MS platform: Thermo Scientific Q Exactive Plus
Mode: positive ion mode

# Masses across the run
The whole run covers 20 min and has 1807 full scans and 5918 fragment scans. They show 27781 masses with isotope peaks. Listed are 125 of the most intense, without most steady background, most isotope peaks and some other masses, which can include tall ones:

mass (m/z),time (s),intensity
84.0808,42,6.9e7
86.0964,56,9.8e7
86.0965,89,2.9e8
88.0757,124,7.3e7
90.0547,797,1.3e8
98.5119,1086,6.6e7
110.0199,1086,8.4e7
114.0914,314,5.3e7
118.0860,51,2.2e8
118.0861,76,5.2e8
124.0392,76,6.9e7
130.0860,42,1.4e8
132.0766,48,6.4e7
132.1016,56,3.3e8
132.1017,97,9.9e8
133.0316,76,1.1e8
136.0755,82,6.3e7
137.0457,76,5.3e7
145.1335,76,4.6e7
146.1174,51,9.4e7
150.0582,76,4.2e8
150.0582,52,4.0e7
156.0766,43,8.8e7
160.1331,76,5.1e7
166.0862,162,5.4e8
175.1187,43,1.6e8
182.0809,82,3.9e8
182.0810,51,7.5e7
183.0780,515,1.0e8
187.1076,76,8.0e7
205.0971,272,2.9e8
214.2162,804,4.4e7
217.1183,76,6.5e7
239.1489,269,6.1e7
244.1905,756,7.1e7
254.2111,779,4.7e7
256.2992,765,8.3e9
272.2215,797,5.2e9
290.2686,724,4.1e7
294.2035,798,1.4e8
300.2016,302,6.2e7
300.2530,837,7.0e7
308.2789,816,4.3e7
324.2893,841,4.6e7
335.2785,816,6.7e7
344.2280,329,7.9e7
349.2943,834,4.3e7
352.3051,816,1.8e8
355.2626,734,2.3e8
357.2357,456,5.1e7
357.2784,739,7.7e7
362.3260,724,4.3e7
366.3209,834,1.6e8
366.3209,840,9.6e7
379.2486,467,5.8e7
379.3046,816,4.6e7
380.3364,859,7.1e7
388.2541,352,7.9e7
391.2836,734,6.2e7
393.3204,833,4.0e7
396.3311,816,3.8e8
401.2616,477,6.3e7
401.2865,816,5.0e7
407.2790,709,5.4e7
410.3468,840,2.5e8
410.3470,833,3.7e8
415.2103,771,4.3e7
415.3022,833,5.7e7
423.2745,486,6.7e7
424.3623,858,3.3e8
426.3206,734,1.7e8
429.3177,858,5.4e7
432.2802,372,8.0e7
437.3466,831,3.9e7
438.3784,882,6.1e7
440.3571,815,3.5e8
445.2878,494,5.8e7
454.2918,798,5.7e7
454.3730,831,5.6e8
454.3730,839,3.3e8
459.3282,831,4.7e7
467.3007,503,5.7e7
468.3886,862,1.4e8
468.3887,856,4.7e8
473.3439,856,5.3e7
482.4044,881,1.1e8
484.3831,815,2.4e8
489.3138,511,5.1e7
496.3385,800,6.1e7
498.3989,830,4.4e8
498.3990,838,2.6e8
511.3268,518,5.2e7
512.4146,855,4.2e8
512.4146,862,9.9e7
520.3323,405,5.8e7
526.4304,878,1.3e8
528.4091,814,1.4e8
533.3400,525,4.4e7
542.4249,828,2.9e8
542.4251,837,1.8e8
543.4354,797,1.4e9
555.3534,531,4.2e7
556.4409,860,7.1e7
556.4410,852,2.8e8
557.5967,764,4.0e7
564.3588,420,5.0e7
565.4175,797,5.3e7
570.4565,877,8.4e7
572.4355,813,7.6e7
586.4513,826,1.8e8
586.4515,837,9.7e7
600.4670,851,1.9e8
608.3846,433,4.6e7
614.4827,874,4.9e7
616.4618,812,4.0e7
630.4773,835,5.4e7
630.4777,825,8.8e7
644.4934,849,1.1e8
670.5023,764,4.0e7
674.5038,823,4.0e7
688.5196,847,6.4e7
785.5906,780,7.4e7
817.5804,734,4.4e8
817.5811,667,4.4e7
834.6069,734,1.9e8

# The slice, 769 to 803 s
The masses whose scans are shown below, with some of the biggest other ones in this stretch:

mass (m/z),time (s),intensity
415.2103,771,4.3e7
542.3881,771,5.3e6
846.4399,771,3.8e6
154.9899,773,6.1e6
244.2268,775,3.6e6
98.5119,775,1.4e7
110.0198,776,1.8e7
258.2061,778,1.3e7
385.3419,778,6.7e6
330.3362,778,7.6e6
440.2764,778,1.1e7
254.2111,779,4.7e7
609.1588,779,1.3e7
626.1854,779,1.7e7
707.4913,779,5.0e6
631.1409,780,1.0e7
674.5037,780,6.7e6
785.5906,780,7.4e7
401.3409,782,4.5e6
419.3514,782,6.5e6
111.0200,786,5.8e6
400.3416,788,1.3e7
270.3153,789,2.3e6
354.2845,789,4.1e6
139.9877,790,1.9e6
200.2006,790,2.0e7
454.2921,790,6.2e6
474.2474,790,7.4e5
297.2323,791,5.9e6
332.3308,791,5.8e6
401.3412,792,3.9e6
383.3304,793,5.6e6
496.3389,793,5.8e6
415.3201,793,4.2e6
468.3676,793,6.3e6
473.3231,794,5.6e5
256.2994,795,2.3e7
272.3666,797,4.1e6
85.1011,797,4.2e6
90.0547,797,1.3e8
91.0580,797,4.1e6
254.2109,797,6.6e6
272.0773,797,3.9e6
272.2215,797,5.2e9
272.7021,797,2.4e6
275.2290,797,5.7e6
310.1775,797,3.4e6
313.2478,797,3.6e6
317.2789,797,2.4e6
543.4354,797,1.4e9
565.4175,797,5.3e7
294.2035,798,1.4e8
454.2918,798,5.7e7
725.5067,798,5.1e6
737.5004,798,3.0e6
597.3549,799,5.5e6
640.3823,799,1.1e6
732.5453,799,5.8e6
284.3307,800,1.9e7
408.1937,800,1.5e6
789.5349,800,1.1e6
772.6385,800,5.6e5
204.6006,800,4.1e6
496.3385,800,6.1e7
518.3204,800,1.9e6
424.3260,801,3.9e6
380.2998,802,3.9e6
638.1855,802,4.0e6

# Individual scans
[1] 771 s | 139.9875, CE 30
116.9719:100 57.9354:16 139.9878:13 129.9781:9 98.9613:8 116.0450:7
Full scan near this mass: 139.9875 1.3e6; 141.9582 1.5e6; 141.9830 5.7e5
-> Reads as inorganic or metal-containing ion.

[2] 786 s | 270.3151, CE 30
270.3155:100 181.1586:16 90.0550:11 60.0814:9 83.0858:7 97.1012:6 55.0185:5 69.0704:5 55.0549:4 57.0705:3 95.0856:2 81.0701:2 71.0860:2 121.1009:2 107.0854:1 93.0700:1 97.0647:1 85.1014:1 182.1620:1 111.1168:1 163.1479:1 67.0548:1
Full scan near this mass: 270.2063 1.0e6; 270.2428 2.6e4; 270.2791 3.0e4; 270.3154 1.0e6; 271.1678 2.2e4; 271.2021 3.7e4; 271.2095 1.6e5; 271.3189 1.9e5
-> Tentative composition C18H40N+. This spectrum alone may not be enough to confirm it. The spectrum may be mixed.

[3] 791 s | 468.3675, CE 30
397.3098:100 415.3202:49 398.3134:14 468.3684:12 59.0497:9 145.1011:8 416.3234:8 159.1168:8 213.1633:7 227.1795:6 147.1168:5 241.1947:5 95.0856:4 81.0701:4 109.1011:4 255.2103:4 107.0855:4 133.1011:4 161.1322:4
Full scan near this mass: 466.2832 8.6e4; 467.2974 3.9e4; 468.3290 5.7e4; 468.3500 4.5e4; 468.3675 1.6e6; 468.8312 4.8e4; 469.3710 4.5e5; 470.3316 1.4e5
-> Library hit: trihydroxycholestanoic acid; C27H46O5; [M+NH4]+; CC(CCCC(C)C1CCC2C3C(O)CC4CC(O)CCC4(C)C3CC(O)C12C)C(=O)O.
Annotated peaks:
468.3684 = precursor
415.3202 = C27H43O3+ (2 H2O + NH3 lost)
397.3098 = C27H41O2+
255.2103 = C19H27+
241.1947 = C18H25+
227.1795 = C17H23+
213.1633 = C16H21+
161.1322 = C12H17+
159.1168 = C12H15+
147.1168 = C11H15+
145.1011 = C11H13+
133.1011 = C10H13+
109.1011 = C8H13+
107.0855 = C8H11+
95.0856 = C7H11+
81.0701 = C6H9+

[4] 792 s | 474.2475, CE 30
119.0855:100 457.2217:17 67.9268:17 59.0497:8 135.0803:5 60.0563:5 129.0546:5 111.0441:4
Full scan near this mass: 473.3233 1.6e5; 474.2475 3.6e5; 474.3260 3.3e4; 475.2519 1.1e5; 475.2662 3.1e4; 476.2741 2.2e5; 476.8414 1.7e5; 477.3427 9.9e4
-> Ion C26H36NO7+, likely [M+NH4]+ of C26H32O7; structure open.
Annotated peaks:
457.2217 = C26H33O7+ (NH3 lost)
135.0803 = C9H11O+
129.0546 = C6H9O3+
119.0855 = C9H11+
111.0441 = C6H7O2+
59.0497 = C3H7O+
Chance of each structure for C26H32O7 [M+NH4]+:
CC(=O)OCC(O)C1OC(c2ccc(C)c(C)c2)OC2COC(c3ccc(C)c(C)c3)OC21 (in silico): 0.14
none of these: 0.86

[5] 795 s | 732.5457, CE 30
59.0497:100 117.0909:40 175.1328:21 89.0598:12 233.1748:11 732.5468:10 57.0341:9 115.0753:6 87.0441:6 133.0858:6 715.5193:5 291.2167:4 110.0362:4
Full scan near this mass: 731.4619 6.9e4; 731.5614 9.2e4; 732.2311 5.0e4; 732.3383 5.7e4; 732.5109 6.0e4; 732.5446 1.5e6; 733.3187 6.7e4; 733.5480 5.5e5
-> [M+NH4]+ of C36H74O13: PPG (12), CC(O)COC(C)COC(C)COC(C)COC(C)COC(C)COC(C)COC(C)COC(C)COC(C)COC(C)COC(C)CO.
Annotated peaks:
732.5468 = precursor
715.5193 = C36H75O13+ (NH3 lost)
291.2167 = C15H31O5+
233.1748 = C12H25O4+
175.1328 = C9H19O3+
133.0858 = C6H13O3+
117.0909 = C6H13O2+
115.0753 = C6H11O2+
89.0598 = C4H9O2+
87.0441 = C4H7O2+
59.0497 = C3H7O+
57.0341 = C3H5O+
Chance of each structure for C36H74O13 [M+NH4]+:
PPG (12), CC(O)COC(C)COC(C)COC(C)COC(C)COC(C)COC(C)COC(C)COC(C)COC(C)COC(C)COC(C)CO: 0.92
none of these: 0.08

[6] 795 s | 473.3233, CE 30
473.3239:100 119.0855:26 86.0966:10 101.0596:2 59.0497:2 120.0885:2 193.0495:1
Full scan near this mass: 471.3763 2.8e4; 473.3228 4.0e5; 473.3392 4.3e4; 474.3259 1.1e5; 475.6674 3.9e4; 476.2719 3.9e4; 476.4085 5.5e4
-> Comes out with scan 3, and the two masses fit one molecule, C27H46O5, as [M+NH4]+ there and [M+Na]+ here. Without that clue: Candidate ion formulas, none certain: C24H45N2O7+, score 0.08. Fragments with one fitting formula: 119.0855 C9H11+, 101.0596 C5H9O2+, 86.0966 C5H12N+, 59.0497 C3H7O+.

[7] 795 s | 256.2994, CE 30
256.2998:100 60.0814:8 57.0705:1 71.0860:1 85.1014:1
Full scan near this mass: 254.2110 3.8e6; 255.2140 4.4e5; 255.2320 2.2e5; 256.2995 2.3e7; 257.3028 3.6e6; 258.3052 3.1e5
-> Tentatively Trimethyltetradecylammonium, CCCCCCCCCCCCCC[N+](C)(C)C or a related isomer (C17H38N, [M]+).
Annotated peaks:
256.2998 = precursor
85.1014 = C6H13+
71.0860 = C5H11+
60.0814 = C3H10N+
57.0705 = C4H9+

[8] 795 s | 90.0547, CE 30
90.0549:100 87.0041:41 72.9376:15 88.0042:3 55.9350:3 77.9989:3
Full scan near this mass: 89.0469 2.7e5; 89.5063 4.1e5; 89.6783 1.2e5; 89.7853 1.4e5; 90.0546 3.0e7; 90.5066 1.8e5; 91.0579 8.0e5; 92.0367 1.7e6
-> Composition C3H8NO2+; not identified further.

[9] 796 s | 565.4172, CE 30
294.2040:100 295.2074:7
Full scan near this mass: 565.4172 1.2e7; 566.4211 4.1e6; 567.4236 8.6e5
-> Tentative composition C30H58N2NaO6+.
Annotated peaks:
294.2040 = C15H29NNaO3+

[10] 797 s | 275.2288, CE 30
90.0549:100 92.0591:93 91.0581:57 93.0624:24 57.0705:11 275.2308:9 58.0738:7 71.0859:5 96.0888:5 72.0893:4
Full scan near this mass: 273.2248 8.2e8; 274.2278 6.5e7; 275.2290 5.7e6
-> Fragments with one fitting formula: 71.0859 C5H11+, 57.0705 C4H9+.

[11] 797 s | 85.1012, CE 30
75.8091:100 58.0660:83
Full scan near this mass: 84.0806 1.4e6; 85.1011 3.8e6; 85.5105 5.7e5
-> Tentative composition C6H13+. Possibly formed in the source. Some main peaks are unassigned, so the spectrum may be mixed.

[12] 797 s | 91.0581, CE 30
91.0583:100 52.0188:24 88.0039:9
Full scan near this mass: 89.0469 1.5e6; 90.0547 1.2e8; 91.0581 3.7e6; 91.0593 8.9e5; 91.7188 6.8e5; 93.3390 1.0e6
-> Tentative composition C3H8NO2+. What was isolated is the M+1 isotope of that ion.

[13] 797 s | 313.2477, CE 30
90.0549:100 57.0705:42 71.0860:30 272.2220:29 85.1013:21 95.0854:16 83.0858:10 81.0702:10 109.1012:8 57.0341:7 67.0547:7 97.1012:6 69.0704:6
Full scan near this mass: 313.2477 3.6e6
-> Tentative composition C17H33N2O3+. Another ion of the same compound would help confirm this.
Annotated peaks:
272.2220 = C15H30NO3+ (C2H3N lost)
109.1012 = C8H13+
97.1012 = C7H13+
95.0854 = C7H11+
90.0549 = C3H8NO2+
85.1013 = C6H13+
83.0858 = C6H11+
81.0702 = C6H9+
71.0860 = C5H11+
69.0704 = C5H9+
67.0547 = C5H7+
57.0705 = C4H9+
57.0341 = C3H5O+

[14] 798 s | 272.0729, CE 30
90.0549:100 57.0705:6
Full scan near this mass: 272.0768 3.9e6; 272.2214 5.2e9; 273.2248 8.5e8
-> Candidate ion formulas, none certain: C15H14NO2S+, score 0.48; C12H12F2NO4+, score 0.12; C7H18N3O4S2+, score 0.10. Fragments with one fitting formula: 90.0549 C3H8NO2+, 57.0705 C4H9+.

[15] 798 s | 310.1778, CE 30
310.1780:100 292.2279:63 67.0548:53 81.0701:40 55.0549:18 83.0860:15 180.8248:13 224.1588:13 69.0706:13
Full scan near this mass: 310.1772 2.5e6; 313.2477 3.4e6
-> Composition C15H29KNO3+; not identified further. Another ion of the same compound would help confirm this.
Annotated peaks:
310.1780 = precursor
83.0860 = C6H11+
81.0701 = C6H9+
69.0706 = C5H9+
67.0548 = C5H7+
55.0549 = C4H7+

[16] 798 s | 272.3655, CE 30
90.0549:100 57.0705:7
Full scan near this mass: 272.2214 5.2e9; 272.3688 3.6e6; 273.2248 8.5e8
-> Fragments with one fitting formula: 57.0705 C4H9+.

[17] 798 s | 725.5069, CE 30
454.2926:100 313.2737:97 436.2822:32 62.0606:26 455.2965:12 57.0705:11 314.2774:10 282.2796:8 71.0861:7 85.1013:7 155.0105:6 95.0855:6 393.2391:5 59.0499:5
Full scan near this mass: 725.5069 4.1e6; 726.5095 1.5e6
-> Candidate ion formulas, none certain: C36H74N2O10P+, score 0.32. Fragments with one fitting formula: 95.0855 C7H11+, 85.1013 C6H13+, 71.0861 C5H11+, 62.0606 C2H8NO+, 57.0705 C4H9+.

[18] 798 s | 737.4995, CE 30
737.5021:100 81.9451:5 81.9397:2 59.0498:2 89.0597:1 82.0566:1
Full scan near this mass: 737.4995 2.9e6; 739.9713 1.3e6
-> Comes out with scan 5, and together they fit one molecule, C36H74O13, as [M+NH4]+ there and [M+Na]+ here. That would make the ion C36H74NaO13+.

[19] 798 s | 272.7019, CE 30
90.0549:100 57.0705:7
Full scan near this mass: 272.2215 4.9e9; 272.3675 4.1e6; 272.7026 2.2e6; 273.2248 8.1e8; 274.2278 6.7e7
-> Fragments with one fitting formula: 57.0705 C4H9+. The spectrum may be mixed.

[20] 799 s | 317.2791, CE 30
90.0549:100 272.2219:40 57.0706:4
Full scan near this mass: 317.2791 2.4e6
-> Ion C17H37N2O3+, likely [M+NH4]+ of C17H33NO3; structure open.
Annotated peaks:
272.2219 = C15H30NO3+ (C2H7N lost)
90.0549 = C3H8NO2+
57.0706 = C4H9+

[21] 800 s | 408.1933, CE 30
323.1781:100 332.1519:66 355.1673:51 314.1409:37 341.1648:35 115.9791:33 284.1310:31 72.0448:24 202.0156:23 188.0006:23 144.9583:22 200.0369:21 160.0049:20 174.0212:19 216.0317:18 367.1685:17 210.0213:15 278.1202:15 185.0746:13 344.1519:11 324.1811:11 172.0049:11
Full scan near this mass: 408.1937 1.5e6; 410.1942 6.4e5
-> Fragments with one fitting formula: 72.0448 C3H6NO+.

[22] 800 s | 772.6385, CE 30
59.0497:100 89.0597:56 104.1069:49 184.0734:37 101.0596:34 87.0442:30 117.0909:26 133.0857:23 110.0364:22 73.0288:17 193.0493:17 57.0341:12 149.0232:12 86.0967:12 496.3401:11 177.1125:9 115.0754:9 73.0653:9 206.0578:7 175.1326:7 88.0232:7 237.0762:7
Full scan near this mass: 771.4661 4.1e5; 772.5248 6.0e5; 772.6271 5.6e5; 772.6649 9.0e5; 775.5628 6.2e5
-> Fragments with one fitting formula: 133.0857 C6H13O3+, 117.0909 C6H13O2+, 115.0754 C6H11O2+, 104.1069 C5H14NO+, 101.0596 C5H9O2+, 89.0597 C4H9O2+, 87.0442 C4H7O2+, 86.0967 C5H12N+, 73.0653 C4H9O+, 73.0288 C3H5O2+, 59.0497 C3H7O+, 57.0341 C3H5O+.

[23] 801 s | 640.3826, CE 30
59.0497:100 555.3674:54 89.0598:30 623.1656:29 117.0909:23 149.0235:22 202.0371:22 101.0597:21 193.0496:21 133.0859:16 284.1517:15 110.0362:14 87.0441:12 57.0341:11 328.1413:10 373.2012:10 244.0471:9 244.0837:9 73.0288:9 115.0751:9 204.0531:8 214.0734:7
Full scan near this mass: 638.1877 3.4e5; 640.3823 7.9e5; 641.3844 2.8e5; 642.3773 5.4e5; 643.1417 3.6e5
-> Fragments with one fitting formula: 133.0859 C6H13O3+, 117.0909 C6H13O2+, 115.0751 C6H11O2+, 101.0597 C5H9O2+, 89.0598 C4H9O2+, 87.0441 C4H7O2+, 73.0288 C3H5O2+, 59.0497 C3H7O+, 57.0341 C3H5O+.

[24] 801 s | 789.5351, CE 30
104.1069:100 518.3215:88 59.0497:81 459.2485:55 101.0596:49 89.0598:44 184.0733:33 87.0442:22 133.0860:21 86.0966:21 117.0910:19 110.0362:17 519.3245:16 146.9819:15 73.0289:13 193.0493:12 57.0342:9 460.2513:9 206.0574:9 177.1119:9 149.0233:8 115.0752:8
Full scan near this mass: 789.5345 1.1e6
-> Fragments with one fitting formula: 133.0860 C6H13O3+, 117.0910 C6H13O2+, 115.0752 C6H11O2+, 104.1069 C5H14NO+, 101.0596 C5H9O2+, 89.0598 C4H9O2+, 87.0442 C4H7O2+, 86.0966 C5H12N+, 73.0289 C3H5O2+, 59.0497 C3H7O+, 57.0342 C3H5O+.

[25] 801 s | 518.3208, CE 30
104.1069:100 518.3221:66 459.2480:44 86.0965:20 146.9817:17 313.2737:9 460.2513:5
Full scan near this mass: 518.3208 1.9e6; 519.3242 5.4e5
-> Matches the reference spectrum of LPC 16:0: C24H50NO7P, ion [M+Na]+.
Annotated peaks:
518.3221 = precursor
459.2480 = C21H41NaO7P+ (C3H9N lost)
313.2737 = C19H37O3+
146.9817 = C2H5NaO4P+
104.1069 = C5H14NO+
86.0965 = C5H12N+

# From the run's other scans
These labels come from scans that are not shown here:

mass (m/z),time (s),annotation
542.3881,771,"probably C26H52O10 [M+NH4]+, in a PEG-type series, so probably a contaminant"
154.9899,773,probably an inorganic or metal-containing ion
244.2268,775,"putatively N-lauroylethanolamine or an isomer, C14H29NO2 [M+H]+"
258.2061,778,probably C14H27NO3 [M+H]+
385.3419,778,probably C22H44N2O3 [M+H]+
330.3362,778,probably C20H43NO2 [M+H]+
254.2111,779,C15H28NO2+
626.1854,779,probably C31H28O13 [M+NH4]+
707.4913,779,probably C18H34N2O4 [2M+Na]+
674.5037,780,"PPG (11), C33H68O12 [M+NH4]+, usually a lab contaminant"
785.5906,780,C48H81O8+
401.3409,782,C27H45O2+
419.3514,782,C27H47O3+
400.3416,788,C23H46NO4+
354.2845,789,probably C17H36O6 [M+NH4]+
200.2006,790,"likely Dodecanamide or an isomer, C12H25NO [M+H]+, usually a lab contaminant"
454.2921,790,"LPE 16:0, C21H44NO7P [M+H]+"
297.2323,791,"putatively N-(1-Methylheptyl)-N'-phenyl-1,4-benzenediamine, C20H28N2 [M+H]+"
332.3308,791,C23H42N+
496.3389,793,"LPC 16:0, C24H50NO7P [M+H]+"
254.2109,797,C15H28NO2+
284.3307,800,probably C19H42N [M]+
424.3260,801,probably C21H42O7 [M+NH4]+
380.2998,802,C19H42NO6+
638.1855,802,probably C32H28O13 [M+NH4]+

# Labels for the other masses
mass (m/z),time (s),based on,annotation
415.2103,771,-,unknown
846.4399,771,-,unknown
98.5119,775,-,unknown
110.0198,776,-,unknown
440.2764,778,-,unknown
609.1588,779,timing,probably [M+H]+ of the molecule that gives 626.1854 (C31H28O13)
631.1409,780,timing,probably [M+Na]+ of the molecule that gives 626.1854 (C31H28O13)
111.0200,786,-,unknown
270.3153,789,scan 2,tentatively C18H40N+ (the spectrum may be mixed)
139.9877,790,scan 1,probably an inorganic or metal-containing ion
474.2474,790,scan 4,probably C26H32O7 [M+NH4]+
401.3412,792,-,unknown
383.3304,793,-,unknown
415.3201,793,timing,probably [M+H-2H2O]+ of the molecule that gives 468.3676 (putatively trihydroxycholestanoic acid)
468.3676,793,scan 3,"putatively trihydroxycholestanoic acid, C27H46O5 [M+NH4]+"
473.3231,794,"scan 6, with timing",probably [M+Na]+ of the molecule that gives 468.3676 (putatively trihydroxycholestanoic acid)
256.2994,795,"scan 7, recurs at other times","tentatively Trimethyltetradecylammonium or an isomer, C17H38N [M]+, usually a lab contaminant (perhaps background, or a peak's tail)"
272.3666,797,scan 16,unknown
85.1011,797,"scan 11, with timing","C6H13+, probably an in-source fragment of the molecule that gives 313.2478 (tentatively C17H33N2O3+)"
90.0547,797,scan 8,probably C3H8NO2+
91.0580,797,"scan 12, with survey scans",probably an isotope peak of 90.0547
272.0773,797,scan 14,unknown
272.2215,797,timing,probably [M+H]+ of the molecule that gives 310.1775 (C15H29NO3)
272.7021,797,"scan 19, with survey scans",probably an isotope peak of 272.3666
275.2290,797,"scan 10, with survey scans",probably an isotope peak of 272.2215
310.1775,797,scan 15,"probably C15H29KNO3+, which with 272.2215, 294.2035, 543.4354 and 565.4175 fits [M+K]+ of C15H29NO3"
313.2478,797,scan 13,tentatively C17H33N2O3+
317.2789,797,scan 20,probably C17H33NO3 [M+NH4]+
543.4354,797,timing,probably [2M+H]+ of the molecule that gives 310.1775 (C15H29NO3)
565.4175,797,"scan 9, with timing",probably [2M+Na]+ of the molecule that gives 310.1775 (C15H29NO3)
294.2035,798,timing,probably [M+Na]+ of the molecule that gives 310.1775 (C15H29NO3)
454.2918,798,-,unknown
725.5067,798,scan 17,unknown
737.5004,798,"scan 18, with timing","probably [M+Na]+ of the molecule that gives 732.5453 (PPG (12)), usually a lab contaminant"
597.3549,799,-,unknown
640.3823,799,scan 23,unknown
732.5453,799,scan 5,"PPG (12), C36H74O13 [M+NH4]+, usually a lab contaminant"
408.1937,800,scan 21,unknown
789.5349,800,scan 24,unknown
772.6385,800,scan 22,unknown
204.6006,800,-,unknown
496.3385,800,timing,probably [M+H]+ of the molecule that gives 518.3204 (putatively LPC 16:0)
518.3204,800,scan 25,"putatively LPC 16:0, C24H50NO7P [M+Na]+"

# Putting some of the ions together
- At 779 s, 3 masses probably come from one molecule, C31H28O13: 626.1854 [M+NH4]+, 609.1588 [M+H]+ and 631.1409 [M+Na]+.
- At 793 s, 3 masses probably come from one molecule, putatively trihydroxycholestanoic acid (C27H46O5): 468.3676 [M+NH4]+, 473.3231 [M+Na]+ and 415.3201 [M+H-2H2O]+.
- At 797 s, 5 masses probably come from one molecule, C15H29NO3: 310.1775 [M+K]+, 272.2215 [M+H]+, 294.2035 [M+Na]+, 543.4354 [2M+H]+ and 565.4175 [2M+Na]+.
- At 799 s, 2 masses probably come from one molecule, PPG (12) (C36H74O13), usually a lab contaminant: 732.5453 [M+NH4]+ and 737.5004 [M+Na]+.
- At 800 s, 2 masses probably come from one molecule, putatively LPC 16:0 (C24H50NO7P): 518.3204 [M+Na]+ and 496.3385 [M+H]+.